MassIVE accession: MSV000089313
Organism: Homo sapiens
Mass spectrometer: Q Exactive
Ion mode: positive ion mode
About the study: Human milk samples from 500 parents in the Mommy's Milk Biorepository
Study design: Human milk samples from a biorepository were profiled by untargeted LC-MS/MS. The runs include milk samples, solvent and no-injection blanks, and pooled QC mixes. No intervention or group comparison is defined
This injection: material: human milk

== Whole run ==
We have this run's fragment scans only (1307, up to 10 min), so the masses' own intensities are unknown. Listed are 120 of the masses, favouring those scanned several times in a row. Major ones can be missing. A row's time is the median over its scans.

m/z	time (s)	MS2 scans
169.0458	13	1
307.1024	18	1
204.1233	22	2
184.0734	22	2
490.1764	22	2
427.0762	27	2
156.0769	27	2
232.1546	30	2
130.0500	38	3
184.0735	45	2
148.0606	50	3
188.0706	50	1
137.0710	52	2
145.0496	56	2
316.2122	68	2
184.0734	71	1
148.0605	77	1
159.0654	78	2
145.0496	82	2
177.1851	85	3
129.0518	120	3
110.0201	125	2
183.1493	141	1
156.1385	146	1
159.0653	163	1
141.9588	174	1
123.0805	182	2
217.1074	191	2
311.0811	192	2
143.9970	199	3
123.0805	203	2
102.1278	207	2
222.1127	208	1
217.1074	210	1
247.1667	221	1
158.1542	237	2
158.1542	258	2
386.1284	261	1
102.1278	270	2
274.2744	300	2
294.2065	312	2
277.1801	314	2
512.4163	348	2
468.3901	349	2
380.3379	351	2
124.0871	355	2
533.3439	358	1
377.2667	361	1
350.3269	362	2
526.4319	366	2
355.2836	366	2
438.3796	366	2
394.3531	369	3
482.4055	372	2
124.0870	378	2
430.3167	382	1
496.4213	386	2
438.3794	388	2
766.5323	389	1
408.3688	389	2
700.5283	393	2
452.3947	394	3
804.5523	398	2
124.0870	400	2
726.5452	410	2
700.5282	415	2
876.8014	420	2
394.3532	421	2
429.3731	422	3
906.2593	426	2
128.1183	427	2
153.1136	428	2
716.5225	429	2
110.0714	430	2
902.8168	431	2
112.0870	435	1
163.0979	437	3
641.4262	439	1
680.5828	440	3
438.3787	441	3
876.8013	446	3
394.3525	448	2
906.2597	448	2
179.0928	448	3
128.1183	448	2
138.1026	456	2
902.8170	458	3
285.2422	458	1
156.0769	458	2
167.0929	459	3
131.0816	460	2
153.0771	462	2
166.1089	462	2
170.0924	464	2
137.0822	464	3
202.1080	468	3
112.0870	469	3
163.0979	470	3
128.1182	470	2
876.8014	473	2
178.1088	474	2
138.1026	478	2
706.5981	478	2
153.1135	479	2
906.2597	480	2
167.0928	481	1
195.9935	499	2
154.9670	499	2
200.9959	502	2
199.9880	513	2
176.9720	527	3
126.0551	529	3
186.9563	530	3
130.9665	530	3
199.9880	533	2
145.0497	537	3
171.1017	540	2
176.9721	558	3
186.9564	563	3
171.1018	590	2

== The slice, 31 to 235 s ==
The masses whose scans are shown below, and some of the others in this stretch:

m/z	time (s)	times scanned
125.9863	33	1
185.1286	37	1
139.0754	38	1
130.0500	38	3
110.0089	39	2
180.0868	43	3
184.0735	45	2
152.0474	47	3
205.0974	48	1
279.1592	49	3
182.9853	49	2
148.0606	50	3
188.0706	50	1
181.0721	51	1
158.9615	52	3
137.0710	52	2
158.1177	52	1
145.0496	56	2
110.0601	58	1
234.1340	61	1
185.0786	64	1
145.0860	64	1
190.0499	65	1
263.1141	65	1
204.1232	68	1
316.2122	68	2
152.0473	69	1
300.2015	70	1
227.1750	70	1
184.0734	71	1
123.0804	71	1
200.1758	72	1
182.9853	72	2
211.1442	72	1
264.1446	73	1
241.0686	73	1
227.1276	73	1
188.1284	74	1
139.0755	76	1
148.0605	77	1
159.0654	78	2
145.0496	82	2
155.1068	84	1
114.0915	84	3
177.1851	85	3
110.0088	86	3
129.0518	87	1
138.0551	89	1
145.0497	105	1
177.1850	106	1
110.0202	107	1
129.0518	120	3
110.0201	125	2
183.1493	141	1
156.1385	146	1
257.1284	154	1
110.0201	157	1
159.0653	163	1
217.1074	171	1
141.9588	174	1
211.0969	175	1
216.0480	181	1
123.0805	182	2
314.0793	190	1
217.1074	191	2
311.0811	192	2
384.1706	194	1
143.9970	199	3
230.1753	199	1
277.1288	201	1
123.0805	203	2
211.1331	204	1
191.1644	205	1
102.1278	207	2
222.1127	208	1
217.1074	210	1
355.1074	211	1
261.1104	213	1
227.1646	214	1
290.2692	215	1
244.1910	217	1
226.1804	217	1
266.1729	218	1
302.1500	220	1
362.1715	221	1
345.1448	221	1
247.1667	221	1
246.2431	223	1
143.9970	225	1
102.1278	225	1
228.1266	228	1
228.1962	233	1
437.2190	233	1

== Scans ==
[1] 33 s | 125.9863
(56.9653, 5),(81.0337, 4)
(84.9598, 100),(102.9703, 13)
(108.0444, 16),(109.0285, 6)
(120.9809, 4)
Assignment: Likely calcium adduct ion: CaC3H4NO2+. Estimated probability 0.65.

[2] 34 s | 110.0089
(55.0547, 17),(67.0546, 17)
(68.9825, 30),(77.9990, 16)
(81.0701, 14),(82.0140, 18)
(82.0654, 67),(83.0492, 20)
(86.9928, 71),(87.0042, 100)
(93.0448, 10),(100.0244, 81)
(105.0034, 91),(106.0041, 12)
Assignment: Likely magnesium adduct ion: MgC3H4NO2+. Estimated probability 0.96.

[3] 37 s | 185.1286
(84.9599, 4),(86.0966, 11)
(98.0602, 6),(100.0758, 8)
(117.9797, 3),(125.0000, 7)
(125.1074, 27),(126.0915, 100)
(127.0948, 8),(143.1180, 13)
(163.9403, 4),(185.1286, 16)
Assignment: C9H17N2O2+; most likely C9H16N2O2 as [M+H]+. No structure assigned. Estimated probability 0.71.
Ranked candidates for C9H16N2O2 [M+H]+:
  N-[3-(2-oxopyrrolidin-1-yl)propyl]acetamide, CC(=O)NCCCN1CCCC1=O: 39%
  N-(4-acetamidobutyl)prop-2-enamide, C=CC(=O)NCCCCNC(C)=O (in silico): 3%
  not listed: 58%
Annotated peaks:
  86.0966 C5H12N+ (loss of C4H5NO2)
  98.0602 C5H8NO+ (loss of C4H9NO)
  100.0758 C5H10NO+ (loss of C4H7NO)
  125.1074 C7H13N2+ (loss of C2H4O2)
  126.0915 C7H12NO+ (loss of C2H5NO)
  143.1180 C7H15N2O+ (loss of C2H2O)
  185.1286 C9H17N2O2+ (precursor)

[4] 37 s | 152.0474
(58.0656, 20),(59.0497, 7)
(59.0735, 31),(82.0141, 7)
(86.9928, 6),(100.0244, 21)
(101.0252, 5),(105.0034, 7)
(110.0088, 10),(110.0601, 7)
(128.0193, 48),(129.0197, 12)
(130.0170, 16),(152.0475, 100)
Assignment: Ion formula probably C6H11KNO+. Another ion of the same compound would help confirm this.

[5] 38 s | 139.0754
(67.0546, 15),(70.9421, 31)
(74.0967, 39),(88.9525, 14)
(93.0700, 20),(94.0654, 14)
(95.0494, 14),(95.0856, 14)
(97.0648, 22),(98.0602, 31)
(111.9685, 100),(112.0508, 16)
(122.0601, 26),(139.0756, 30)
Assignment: C8H11O2+; most likely C8H10O2 as [M+H]+. No structure assigned. Some main peaks are unassigned, so the spectrum may be mixed.

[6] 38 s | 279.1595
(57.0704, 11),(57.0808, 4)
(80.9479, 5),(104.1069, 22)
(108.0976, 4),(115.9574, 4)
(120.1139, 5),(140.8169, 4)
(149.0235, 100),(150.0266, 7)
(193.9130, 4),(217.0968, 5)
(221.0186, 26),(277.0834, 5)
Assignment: C16H23O4+; most likely C16H22O4 as [M+H]+. No structure assigned. A better scan would help confirm this. Estimated probability 0.81.
Annotated peaks:
  57.0704 C4H9+
  149.0235 C8H5O3+ (loss of C8H18O)

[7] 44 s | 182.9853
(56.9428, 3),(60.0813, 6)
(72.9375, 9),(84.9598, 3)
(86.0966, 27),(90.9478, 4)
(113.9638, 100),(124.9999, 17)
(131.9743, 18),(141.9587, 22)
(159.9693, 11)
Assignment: Reads as inorganic or metal-containing ion. Estimated probability 0.80.

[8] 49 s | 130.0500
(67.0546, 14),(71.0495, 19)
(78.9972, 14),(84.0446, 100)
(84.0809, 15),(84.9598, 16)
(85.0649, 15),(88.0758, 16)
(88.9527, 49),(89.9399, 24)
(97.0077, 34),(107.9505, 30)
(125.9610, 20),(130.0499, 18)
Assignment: The ion is C5H8NO3+. Some main peaks are unassigned, so the spectrum may be mixed.

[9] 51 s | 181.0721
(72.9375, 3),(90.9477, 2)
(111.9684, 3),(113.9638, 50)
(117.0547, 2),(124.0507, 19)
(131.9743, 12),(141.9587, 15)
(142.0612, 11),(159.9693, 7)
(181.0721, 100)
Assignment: The ion is C7H9N4O2+.

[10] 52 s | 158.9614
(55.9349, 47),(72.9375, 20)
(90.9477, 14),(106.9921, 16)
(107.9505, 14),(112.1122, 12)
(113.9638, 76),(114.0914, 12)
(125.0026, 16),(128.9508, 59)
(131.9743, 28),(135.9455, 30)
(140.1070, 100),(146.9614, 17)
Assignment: Reads as salt cluster ion. Estimated probability 0.80.

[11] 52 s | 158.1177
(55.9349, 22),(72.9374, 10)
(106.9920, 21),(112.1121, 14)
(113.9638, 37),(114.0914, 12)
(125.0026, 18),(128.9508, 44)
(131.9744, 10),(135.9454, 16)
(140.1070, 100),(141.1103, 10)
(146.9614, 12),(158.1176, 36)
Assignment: The ion is C8H16NO2+. Some main peaks are unassigned, so the spectrum may be mixed.

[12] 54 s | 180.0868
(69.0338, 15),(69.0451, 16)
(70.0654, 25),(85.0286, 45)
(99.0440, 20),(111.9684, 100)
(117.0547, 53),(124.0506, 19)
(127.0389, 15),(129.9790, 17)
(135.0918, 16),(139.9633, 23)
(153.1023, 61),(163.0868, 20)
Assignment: The ion is C6H14NO5+. Some main peaks are unassigned, so the spectrum may be mixed.

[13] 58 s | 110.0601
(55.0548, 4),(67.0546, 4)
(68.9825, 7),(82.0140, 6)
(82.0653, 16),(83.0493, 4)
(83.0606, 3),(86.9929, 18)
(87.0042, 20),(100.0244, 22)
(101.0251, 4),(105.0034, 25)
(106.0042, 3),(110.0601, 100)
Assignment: The ion is C6H8NO+. A better scan would help confirm this.

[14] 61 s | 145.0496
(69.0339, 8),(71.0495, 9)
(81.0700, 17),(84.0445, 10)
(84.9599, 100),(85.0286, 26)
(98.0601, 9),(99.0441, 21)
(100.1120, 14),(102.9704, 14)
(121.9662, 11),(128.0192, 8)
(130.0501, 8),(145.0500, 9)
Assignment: The ion is C6H9O4+. Some main peaks are unassigned, so the spectrum may be mixed.

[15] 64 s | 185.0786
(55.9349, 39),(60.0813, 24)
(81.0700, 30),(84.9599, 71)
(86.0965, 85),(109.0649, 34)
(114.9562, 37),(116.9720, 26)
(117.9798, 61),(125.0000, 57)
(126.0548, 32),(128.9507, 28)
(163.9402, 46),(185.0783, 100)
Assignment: Small ions: 126.0548 C6H8NO2+.

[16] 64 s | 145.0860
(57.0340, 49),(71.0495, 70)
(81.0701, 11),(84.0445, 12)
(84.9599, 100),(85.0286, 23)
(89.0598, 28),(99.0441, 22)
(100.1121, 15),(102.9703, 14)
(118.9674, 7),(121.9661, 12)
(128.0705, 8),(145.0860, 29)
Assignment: C7H13O3+; most likely C7H12O3 as [M+H]+. No structure assigned. Estimated probability 0.73.
Annotated peaks:
  57.0340 C3H5O+ (loss of C4H8O2)
  71.0495 C4H7O+ (loss of C3H6O2)
  81.0701 C6H9+ (loss of CH2O2 + H2O)
  85.0286 C4H5O2+ (loss of C3H8O)
  89.0598 C4H9O2+ (loss of C3H4O)
  99.0441 C5H7O2+ (loss of C2H6O)
  145.0860 C7H13O3+ (precursor)

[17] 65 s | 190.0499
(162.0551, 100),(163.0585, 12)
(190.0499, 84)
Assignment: C10H8NO3+; most likely C10H7NO3 as [M+H]+. No structure assigned. A better scan would help confirm this. Estimated probability 0.86.
Ranked candidates for C10H7NO3 [M+H]+:
  Kynurenic acid, O=C(O)c1cc(=O)c2ccccc2[nH]1: 37%
  (8-hydroxyquinolin-2-yl) formate, O=COc1ccc2cccc(O)c2n1: 6%
  not listed: 57%
Annotated peaks:
  162.0551 C9H8NO2+ (loss of CO)
  190.0499 C10H8NO3+ (precursor)

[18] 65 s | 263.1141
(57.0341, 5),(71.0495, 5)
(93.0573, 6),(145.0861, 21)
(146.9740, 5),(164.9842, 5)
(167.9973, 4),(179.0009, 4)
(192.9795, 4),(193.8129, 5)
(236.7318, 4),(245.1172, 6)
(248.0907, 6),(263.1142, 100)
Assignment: Small ions: 145.0861 C7H13O3+, 71.0495 C4H7O+.

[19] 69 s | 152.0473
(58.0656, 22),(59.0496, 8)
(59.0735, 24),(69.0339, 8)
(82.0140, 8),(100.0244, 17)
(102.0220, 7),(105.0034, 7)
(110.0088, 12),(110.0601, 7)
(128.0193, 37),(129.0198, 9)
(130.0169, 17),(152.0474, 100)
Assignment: Ion formula probably C6H11KNO+. Another ion of the same compound would help confirm this.

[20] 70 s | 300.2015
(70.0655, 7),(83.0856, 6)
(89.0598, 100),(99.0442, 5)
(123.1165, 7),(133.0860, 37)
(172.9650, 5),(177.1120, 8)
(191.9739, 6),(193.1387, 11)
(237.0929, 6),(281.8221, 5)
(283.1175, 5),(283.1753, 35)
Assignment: Tentatively Hexaethylene glycol, OCCOCCOCCOCCOCCOCCO (C12H26O7, [M+NH4]+). Estimated probability 0.60.
Ranked candidates for C12H26O7 [M+NH4]+:
  Hexaethylene glycol, OCCOCCOCCOCCOCCOCCO: 60%
  not listed: 40%
Annotated peaks:
  83.0856 C6H11+
  89.0598 C4H9O2+
  99.0442 C5H7O2+
  123.1165 C9H15+
  133.0860 C6H13O3+
  283.1753 C12H27O7+ (loss of NH3)

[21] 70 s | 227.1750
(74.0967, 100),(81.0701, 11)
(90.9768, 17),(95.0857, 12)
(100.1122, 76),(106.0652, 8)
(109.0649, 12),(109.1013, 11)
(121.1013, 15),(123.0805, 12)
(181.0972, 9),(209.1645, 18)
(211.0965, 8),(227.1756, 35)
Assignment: C12H23N2O2+; most likely C12H22N2O2 as [M+H]+. No structure assigned. A better scan would help confirm this. Estimated probability 0.78.
Annotated peaks:
  74.0967 C4H12N+ (loss of C8H11NO2)
  81.0701 C6H9+ (loss of C6H14N2O2)
  95.0857 C7H11+ (loss of C5H12N2O2)
  100.1122 C6H14N+ (loss of C6H9NO2)
  106.0652 C7H8N+
  109.0649 C7H9O+ (loss of C5H14N2O)
  109.1013 C8H13+ (loss of C4H10N2O2)
  121.1013 C9H13+ (loss of C3H10N2O2)
  123.0805 C8H11O+ (loss of C4H12N2O)
  209.1645 C12H21N2O+ (loss of H2O)
  227.1756 C12H23N2O2+ (precursor)

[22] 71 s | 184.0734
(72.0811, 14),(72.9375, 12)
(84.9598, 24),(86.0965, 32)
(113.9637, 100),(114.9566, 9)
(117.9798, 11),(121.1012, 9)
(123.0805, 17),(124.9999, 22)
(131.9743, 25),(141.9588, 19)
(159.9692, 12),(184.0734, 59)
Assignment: The ion is C5H15NO4P+. Some main peaks are unassigned, so the spectrum may be mixed.

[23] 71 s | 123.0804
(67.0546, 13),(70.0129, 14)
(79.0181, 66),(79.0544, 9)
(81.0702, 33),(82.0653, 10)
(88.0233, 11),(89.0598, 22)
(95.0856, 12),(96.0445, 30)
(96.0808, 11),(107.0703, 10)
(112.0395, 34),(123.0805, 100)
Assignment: C8H11O+; most likely C8H10O as [M+H]+. No structure assigned.

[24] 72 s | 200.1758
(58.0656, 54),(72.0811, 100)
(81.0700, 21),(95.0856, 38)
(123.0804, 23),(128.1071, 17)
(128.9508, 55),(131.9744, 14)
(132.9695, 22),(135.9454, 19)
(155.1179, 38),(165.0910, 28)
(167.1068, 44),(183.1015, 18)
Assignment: Ion formula probably C10H22N3O+. Estimated probability 0.78.
Annotated peaks:
  58.0656 C3H8N+ (loss of C7H14N2O)
  72.0811 C4H10N+ (loss of C6H12N2O)
  81.0700 C6H9+ (loss of C4H13N3O)
  95.0856 C7H11+ (loss of C3H11N3O)
  128.1071 C7H14NO+ (loss of C3H8N2)
  155.1179 C8H15N2O+ (loss of C2H7N)

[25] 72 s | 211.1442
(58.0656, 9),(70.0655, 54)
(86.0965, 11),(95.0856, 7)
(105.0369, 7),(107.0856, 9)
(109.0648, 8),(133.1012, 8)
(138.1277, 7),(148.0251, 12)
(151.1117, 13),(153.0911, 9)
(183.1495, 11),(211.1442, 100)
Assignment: Ion formula probably C11H19N2O2+. Estimated probability 0.55.
Annotated peaks:
  58.0656 C3H8N+ (loss of C8H11NO2)
  70.0655 C4H8N+ (loss of C7H11NO2)
  86.0965 C5H12N+ (loss of C6H7NO2)
  95.0856 C7H11+ (loss of C4H8N2O2)
  107.0856 C8H11+ (loss of C3H8N2O2)
  109.0648 C7H9O+ (loss of C4H10N2O)
  133.1012 C10H13+ (loss of CH6N2O2)
  138.1277 C9H16N+ (loss of C2H3NO2)
  151.1117 C10H15O+ (loss of CH4N2O)
  153.0911 C9H13O2+ (loss of C2H6N2)
  183.1495 C10H19N2O+ (loss of CO)
  211.1442 C11H19N2O2+ (precursor)

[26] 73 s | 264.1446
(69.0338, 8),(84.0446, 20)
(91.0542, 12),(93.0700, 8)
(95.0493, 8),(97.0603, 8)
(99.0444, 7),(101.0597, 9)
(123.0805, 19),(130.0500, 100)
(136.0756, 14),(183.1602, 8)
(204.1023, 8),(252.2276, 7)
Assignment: Ion formula probably C11H22NO6+. A better scan would help confirm this. Estimated probability 0.81.
Annotated peaks:
  69.0338 C4H5O+ (loss of C7H17NO5)
  84.0446 C4H6NO+ (loss of C7H16O5)
  91.0542 C7H7+
  93.0700 C7H9+
  95.0493 C6H7O+
  99.0444 C5H7O2+ (loss of C6H15NO4)
  101.0597 C5H9O2+ (loss of C6H13NO4)
  123.0805 C8H11O+
  130.0500 C5H8NO3+ (loss of C6H14O3)
  136.0756 C8H10NO+

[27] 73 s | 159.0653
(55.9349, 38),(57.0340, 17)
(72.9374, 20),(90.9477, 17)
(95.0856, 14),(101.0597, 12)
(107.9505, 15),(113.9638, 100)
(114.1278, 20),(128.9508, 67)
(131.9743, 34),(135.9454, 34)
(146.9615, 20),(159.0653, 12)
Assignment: Ion formula probably C7H11O4+. The call may need more than this one scan. Some main peaks are unassigned, so the spectrum may be mixed.

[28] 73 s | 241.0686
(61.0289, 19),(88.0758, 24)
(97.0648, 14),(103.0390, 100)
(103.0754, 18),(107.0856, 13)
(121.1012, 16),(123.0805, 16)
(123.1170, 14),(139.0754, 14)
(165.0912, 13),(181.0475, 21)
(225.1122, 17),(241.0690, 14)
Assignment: Ion formula probably C9H14NaO6+. Another ion of the same compound would help confirm this. Estimated probability 0.83.
Annotated peaks:
  61.0289 C2H5O2+ (loss of C7H9NaO4)
  97.0648 C6H9O+ (loss of C3H5NaO5)
  103.0390 C4H7O3+ (loss of C5H7NaO3)
  103.0754 C5H11O2+ (loss of C4H3NaO4)
  123.0805 C8H11O+ (loss of CH3NaO5)
  139.0754 C8H11O2+ (loss of CH3NaO4)
  181.0475 C7H10NaO4+ (loss of C2H4O2)
  241.0690 C9H14NaO6+ (precursor)

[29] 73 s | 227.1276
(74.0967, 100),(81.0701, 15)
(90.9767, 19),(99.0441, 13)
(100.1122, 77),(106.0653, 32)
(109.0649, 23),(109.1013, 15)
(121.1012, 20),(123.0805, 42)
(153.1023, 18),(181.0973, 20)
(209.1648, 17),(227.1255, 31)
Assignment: The ion is C12H19O4+. A better scan would help confirm this.

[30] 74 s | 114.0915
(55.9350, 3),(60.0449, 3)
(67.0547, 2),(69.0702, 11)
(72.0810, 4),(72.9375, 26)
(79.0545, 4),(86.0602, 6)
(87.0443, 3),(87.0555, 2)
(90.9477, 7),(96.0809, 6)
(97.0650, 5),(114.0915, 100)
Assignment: C6H12NO+; most likely C6H11NO as [M+H]+. No structure assigned. Estimated probability 0.79.
Ranked candidates for C6H11NO [M+H]+:
  Caprolactam, OC1=NCCCCC1: 13%
  3-iminohexan-2-one, CCCC(=N)C(C)=O: 5%
  not listed: 82%
Annotated peaks:
  60.0449 C2H6NO+ (loss of C4H6)
  67.0547 C5H7+ (loss of CH5NO)
  69.0702 C5H9+ (loss of CH3NO)
  72.0810 C4H10N+ (loss of C2H2O)
  79.0545 C6H7+ (loss of H2O + NH3)
  86.0602 C4H8NO+ (loss of C2H4)
  96.0809 C6H10N+ (loss of H2O)
  97.0650 C6H9O+ (loss of NH3)
  114.0915 C6H12NO+ (precursor)

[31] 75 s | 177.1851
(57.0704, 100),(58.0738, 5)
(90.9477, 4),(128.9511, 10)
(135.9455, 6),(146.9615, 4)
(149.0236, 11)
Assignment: Ion formula probably C10H25O2+. Estimated probability 0.71.
Annotated peaks:
  57.0704 C4H9+

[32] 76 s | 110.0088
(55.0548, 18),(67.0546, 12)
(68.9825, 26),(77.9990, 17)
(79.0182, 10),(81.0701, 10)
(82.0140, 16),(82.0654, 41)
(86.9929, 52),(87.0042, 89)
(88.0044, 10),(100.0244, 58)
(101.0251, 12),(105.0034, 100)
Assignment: Likely magnesium adduct ion: MgC3H4NO2+. Estimated probability 0.96.

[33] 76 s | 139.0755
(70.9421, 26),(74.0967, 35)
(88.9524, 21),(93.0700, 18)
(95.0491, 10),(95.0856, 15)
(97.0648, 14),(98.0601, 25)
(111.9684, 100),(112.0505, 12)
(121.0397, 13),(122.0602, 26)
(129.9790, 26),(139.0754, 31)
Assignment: C8H11O2+; most likely C8H10O2 as [M+H]+. No structure assigned. Some main peaks are unassigned, so the spectrum may be mixed.

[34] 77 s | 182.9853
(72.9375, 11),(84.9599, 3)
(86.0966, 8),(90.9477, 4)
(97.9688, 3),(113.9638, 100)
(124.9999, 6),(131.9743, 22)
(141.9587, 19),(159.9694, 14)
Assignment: Reads as inorganic or metal-containing ion. Estimated probability 0.80.

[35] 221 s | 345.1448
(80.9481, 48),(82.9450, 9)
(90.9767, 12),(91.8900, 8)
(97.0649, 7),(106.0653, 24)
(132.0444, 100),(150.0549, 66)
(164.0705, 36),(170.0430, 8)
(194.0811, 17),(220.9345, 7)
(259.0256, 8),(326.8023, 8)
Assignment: The ion is C18H21N2O5+. Another ion of the same compound would help confirm this. Estimated probability 0.95.
Annotated peaks:
  97.0649 C6H9O+
  106.0653 C7H8N+
  132.0444 C8H6NO+
  150.0549 C8H8NO2+ (loss of C10H13NO3)
  164.0705 C9H10NO2+ (loss of C9H11NO3)
  194.0811 C10H12NO3+ (loss of C8H9NO2)

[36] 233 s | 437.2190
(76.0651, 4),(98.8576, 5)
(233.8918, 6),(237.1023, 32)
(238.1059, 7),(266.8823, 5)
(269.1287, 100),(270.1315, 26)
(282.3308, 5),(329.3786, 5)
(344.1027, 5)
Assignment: The ion is C24H29N4O4+. Estimated probability 0.98.
Annotated peaks:
  237.1023 C15H13N2O+
  269.1287 C16H17N2O2+ (loss of C8H12N2O2)

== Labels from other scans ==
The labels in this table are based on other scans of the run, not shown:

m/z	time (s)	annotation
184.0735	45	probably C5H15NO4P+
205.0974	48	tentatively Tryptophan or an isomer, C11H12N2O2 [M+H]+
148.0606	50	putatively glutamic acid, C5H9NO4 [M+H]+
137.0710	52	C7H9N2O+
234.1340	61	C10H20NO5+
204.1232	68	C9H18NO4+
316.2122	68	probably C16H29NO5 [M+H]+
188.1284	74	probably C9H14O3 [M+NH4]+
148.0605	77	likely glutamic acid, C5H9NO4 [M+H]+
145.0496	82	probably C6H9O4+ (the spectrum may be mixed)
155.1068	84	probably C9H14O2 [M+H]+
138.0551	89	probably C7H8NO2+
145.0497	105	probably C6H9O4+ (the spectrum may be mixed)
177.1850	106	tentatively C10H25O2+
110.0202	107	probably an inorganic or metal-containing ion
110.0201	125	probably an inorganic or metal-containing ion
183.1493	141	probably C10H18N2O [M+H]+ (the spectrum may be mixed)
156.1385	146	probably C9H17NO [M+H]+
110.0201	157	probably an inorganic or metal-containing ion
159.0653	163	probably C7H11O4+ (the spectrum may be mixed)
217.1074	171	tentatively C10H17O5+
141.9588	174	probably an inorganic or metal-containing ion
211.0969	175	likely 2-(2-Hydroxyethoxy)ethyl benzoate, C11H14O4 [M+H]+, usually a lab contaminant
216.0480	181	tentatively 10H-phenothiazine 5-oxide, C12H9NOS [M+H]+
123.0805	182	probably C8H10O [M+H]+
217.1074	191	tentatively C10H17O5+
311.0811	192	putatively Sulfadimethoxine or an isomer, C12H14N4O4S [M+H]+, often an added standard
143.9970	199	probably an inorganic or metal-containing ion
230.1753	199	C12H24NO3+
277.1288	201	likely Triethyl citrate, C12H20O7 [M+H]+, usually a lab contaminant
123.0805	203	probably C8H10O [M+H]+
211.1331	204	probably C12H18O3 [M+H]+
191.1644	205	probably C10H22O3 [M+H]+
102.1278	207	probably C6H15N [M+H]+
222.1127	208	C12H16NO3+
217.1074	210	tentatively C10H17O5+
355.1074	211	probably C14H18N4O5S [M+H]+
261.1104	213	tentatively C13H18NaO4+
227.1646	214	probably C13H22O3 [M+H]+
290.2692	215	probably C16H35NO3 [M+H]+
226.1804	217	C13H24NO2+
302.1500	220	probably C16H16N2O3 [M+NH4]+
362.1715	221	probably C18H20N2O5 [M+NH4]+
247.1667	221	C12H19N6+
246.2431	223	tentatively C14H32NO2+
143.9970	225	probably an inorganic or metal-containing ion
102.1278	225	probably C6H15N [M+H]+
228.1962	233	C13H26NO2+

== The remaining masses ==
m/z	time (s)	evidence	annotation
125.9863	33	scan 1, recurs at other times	probably a calcium adduct ion (perhaps background, or a peak's tail)
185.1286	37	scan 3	probably C9H16N2O2 [M+H]+
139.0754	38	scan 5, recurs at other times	probably C8H10O2 [M+H]+ (the spectrum may be mixed) (perhaps background, or a peak's tail)
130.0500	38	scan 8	probably C5H8NO3+ (the spectrum may be mixed)
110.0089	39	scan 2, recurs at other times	probably a magnesium adduct ion (perhaps background, or a peak's tail)
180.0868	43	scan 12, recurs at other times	probably C6H14NO5+ (the spectrum may be mixed) (perhaps background, or a peak's tail)
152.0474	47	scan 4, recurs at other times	tentatively C6H11KNO+ (perhaps background, or a peak's tail)
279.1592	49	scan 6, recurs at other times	probably C16H22O4 [M+H]+ (perhaps background, or a peak's tail)
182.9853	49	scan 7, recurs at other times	probably an inorganic or metal-containing ion (perhaps background, or a peak's tail)
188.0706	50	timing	probably [M+H-NH3]+ of the molecule that gives 205.0974 (tentatively Tryptophan or an isomer)
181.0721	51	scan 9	probably C7H9N4O2+
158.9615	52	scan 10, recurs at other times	probably a salt cluster ion (perhaps background, or a peak's tail)
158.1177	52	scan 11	probably C8H16NO2+ (the spectrum may be mixed)
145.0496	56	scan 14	probably C6H9O4+ (the spectrum may be mixed)
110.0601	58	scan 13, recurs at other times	probably C6H8NO+ (perhaps background, or a peak's tail)
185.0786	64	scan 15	unknown
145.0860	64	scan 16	probably C7H12O3 [M+H]+
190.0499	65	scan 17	probably C10H7NO3 [M+H]+
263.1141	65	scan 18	unknown
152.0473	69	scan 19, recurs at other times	tentatively C6H11KNO+ (perhaps background, or a peak's tail)
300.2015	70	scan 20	tentatively Hexaethylene glycol, C12H26O7 [M+NH4]+, usually a lab contaminant
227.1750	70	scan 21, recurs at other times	probably C12H22N2O2 [M+H]+ (perhaps background, or a peak's tail)
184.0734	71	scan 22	probably C5H15NO4P+ (the spectrum may be mixed)
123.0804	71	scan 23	probably C8H10O [M+H]+
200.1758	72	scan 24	tentatively C10H22N3O+
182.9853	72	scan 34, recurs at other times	probably an inorganic or metal-containing ion (perhaps background, or a peak's tail)
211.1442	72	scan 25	tentatively C11H19N2O2+
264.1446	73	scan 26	tentatively C11H22NO6+
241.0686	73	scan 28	tentatively C9H14NaO6+
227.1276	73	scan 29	probably C12H19O4+
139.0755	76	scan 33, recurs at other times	probably C8H10O2 [M+H]+ (the spectrum may be mixed) (perhaps background, or a peak's tail)
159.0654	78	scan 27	tentatively C7H11O4+ (the spectrum may be mixed)
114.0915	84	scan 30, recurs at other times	probably C6H11NO [M+H]+ (perhaps background, or a peak's tail)
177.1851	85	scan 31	tentatively C10H25O2+
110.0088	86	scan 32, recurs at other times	probably a magnesium adduct ion (perhaps background, or a peak's tail)
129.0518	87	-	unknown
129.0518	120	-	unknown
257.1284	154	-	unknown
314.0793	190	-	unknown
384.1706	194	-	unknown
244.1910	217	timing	probably [M+NH4]+ of the molecule that gives 227.1646 (C13H22O3)
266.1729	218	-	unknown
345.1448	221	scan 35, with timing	probably [M+H]+ of the molecule that gives 362.1715 (C18H20N2O5)
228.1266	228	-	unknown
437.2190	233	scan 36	C24H29N4O4+

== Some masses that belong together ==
- At 48 s, 2 masses probably come from one molecule, tentatively Tryptophan or an isomer (C11H12N2O2): 205.0974 [M+H]+ and 188.0706 [M+H-NH3]+.
- At 214 s, 2 masses probably come from one molecule, C13H22O3: 227.1646 [M+H]+ and 244.1910 [M+NH4]+.
- At 221 s, 2 masses probably come from one molecule, C18H20N2O5: 362.1715 [M+NH4]+ and 345.1448 [M+H]+.